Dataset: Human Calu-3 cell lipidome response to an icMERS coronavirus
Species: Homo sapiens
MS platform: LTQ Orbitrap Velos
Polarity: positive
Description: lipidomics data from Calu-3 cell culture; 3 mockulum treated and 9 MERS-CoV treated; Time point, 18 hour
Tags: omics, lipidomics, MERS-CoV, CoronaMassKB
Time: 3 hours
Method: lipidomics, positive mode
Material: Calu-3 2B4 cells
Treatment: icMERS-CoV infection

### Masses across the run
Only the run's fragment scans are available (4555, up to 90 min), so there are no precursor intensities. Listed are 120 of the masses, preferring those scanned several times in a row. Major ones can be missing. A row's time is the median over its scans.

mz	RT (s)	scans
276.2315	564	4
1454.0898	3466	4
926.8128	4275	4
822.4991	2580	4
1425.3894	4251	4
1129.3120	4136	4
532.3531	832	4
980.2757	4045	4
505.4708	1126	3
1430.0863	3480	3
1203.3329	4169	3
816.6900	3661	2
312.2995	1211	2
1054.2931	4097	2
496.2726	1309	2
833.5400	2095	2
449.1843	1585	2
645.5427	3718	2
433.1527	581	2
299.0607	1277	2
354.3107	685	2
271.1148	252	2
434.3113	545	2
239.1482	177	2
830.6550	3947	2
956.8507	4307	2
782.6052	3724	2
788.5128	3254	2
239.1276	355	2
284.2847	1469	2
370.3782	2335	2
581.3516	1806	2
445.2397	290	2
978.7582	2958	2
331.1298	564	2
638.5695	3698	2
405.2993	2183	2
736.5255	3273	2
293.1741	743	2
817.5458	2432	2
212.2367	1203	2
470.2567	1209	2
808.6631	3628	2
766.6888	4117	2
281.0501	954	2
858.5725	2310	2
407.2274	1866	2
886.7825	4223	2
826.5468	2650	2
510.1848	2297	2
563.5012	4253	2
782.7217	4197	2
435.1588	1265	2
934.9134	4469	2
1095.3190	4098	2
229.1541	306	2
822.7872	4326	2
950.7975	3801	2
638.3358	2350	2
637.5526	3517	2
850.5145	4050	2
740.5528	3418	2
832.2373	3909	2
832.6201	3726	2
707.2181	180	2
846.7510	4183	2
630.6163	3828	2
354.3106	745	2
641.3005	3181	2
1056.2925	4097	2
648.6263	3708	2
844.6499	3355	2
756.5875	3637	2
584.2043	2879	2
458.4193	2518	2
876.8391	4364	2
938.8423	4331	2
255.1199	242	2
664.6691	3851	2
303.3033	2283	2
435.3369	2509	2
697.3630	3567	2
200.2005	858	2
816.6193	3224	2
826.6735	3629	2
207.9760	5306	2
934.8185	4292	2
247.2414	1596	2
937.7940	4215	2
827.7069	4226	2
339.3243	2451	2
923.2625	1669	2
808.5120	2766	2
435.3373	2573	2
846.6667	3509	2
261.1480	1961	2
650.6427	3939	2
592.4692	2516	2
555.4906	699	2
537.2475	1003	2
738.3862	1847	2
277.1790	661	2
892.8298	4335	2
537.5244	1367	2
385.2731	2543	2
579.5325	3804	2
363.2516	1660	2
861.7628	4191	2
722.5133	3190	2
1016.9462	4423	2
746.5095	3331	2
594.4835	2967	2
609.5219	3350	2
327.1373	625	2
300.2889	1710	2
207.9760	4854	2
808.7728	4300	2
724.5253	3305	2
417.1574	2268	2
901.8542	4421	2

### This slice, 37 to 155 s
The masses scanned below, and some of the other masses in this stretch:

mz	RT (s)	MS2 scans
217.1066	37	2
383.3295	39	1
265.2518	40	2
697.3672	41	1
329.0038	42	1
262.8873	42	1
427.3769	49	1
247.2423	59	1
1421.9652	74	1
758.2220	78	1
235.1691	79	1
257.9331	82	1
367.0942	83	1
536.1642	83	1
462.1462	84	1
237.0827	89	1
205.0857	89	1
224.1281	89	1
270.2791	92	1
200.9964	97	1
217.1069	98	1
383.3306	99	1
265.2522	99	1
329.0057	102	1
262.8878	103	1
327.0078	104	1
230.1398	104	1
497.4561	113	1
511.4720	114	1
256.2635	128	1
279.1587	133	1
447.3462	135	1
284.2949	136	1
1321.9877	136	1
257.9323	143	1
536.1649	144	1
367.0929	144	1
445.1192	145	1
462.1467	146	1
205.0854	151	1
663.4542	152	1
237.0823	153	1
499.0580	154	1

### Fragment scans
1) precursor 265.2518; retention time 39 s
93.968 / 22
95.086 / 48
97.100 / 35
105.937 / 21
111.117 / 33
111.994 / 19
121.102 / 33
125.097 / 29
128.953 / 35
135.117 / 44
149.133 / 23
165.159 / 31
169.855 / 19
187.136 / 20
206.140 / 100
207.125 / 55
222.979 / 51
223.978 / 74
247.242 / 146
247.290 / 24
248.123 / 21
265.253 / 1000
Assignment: A weak lead: FA 18:1, C18H34O2, [M+H-H2O]+.

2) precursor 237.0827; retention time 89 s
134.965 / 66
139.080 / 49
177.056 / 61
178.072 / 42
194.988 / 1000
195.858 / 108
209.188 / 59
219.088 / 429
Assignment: Reads as inorganic or metal-containing ion. A better scan would help confirm this. Estimated probability 0.91.

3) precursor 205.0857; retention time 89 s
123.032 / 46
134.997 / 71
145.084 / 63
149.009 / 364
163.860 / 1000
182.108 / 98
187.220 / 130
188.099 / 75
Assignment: Reads as inorganic or metal-containing ion. A better scan would help confirm this. Estimated probability 0.78.

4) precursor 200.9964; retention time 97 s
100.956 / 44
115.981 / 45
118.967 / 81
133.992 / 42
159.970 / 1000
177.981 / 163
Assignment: Reads as inorganic or metal-containing ion. Estimated probability 0.80.

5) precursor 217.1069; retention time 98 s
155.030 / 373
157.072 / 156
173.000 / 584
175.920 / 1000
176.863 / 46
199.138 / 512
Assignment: Ion formula probably C10H17O5+. A better scan would help confirm this. Some main peaks are unassigned, so the spectrum may be mixed.

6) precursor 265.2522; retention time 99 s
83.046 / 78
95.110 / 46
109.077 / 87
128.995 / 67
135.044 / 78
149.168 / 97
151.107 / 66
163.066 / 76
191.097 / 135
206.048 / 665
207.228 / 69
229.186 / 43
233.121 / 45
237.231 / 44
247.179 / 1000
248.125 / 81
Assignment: Ion formula probably C18H33O+. A better scan would help confirm this. Some main peaks are unassigned, so the spectrum may be mixed.

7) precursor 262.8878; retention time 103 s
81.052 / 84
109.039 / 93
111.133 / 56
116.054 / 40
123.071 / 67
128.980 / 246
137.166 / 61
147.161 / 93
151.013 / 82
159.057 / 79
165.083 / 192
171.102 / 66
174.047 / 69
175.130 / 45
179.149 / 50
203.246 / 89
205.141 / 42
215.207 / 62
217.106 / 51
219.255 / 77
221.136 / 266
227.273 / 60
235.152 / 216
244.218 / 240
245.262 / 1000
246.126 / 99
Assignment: Reads as inorganic or metal-containing ion. A better scan would help confirm this. Estimated probability 0.78.

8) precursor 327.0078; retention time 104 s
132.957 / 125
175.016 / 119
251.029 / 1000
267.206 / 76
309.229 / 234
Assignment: Ion formula probably C9H19Cl3O4P+. A better scan would help confirm this. Estimated probability 0.68.
Chance of each structure for C9H18Cl3O4P [M+H]+: Tris(1-chloro-2-propyl)phosphate, CC(CCl)OP(=O)(OC(C)CCl)OC(C)CCl: 27%; not listed: 73%

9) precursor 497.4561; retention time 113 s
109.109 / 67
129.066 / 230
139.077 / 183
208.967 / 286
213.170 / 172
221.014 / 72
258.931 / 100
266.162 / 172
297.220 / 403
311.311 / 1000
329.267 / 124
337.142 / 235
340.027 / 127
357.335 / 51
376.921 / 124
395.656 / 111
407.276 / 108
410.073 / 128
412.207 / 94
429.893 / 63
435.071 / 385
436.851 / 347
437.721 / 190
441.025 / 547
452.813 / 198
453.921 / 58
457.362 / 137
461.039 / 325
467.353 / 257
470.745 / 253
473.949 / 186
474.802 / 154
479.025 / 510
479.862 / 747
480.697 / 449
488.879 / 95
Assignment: Ion formula probably C31H61O4+. A better scan would help confirm this. Some main peaks are unassigned, so the spectrum may be mixed.

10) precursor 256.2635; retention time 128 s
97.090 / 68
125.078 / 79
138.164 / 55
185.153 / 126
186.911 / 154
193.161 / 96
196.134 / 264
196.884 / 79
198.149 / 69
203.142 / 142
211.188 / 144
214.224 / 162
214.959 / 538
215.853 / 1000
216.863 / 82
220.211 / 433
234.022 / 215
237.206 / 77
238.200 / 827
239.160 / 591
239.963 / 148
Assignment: Ion formula probably C16H34NO+. A better scan would help confirm this. Some main peaks are unassigned, so the spectrum may be mixed.

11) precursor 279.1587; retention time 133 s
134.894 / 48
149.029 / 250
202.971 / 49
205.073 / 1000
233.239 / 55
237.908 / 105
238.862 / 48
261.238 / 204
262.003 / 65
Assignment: The ion is C16H23O4+. A better scan would help confirm this. Some main peaks are unassigned, so the spectrum may be mixed.

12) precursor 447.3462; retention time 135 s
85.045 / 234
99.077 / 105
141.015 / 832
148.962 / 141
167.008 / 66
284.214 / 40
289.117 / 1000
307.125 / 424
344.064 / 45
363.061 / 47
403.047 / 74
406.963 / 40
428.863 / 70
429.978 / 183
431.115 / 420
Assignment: Ion formula probably C28H47O4+. A better scan would help confirm this. Some main peaks are unassigned, so the spectrum may be mixed.

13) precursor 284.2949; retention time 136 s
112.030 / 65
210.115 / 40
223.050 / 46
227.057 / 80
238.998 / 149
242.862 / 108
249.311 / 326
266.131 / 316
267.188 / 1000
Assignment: Ion formula probably C18H38NO+. A better scan would help confirm this. Some main peaks are unassigned, so the spectrum may be mixed.

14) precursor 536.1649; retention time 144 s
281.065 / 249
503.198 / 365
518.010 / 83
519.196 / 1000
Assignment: Reads as siloxane background ion. A better scan would help confirm this. Estimated probability 0.93.

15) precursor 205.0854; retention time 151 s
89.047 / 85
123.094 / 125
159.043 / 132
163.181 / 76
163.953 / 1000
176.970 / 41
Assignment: The ion is C12H13O3+. A better scan would help confirm this. Some main peaks are unassigned, so the spectrum may be mixed.

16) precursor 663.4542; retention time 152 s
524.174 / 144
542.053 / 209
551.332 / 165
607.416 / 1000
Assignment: Ion formula probably C42H64O4P+. A better scan would help confirm this. Some main peaks are unassigned, so the spectrum may be mixed.

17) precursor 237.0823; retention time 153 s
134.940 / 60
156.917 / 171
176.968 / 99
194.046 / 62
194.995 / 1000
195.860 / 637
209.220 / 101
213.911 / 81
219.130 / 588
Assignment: Reads as inorganic or metal-containing ion. A better scan would help confirm this. Estimated probability 0.91.

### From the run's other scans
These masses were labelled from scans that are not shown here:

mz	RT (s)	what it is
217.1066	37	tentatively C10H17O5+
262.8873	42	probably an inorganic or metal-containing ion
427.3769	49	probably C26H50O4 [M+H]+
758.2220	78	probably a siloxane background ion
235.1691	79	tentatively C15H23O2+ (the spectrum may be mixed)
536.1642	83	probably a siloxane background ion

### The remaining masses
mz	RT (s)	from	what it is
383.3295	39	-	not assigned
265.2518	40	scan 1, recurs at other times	tentatively FA 18:1, C18H34O2 [M+H-H2O]+ (perhaps background, or a peak's tail)
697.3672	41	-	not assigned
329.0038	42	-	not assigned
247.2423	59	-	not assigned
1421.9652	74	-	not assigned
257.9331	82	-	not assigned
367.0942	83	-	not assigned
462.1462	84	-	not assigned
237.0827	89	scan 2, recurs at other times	probably an inorganic or metal-containing ion (perhaps background, or a peak's tail)
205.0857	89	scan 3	probably an inorganic or metal-containing ion
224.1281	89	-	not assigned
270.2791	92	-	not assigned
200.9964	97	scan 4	probably an inorganic or metal-containing ion
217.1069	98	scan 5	tentatively C10H17O5+ (the spectrum may be mixed)
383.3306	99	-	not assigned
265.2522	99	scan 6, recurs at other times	tentatively C18H33O+ (the spectrum may be mixed) (perhaps background, or a peak's tail)
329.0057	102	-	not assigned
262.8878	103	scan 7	probably an inorganic or metal-containing ion
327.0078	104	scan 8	tentatively C9H19Cl3O4P+
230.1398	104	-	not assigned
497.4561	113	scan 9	tentatively C31H61O4+ (the spectrum may be mixed)
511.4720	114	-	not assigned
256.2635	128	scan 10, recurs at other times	tentatively C16H34NO+ (the spectrum may be mixed) (perhaps background, or a peak's tail)
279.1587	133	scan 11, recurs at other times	probably C16H23O4+ (the spectrum may be mixed) (perhaps background, or a peak's tail)
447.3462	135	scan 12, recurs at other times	tentatively C28H47O4+ (the spectrum may be mixed) (perhaps background, or a peak's tail)
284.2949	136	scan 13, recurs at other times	tentatively C18H38NO+ (the spectrum may be mixed) (perhaps background, or a peak's tail)
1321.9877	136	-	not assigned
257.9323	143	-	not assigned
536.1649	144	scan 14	probably a siloxane background ion
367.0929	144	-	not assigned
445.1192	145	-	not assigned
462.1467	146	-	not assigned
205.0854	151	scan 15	probably C12H13O3+ (the spectrum may be mixed)
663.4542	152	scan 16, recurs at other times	tentatively C42H64O4P+ (the spectrum may be mixed) (perhaps background, or a peak's tail)
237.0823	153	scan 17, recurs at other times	probably an inorganic or metal-containing ion (perhaps background, or a peak's tail)
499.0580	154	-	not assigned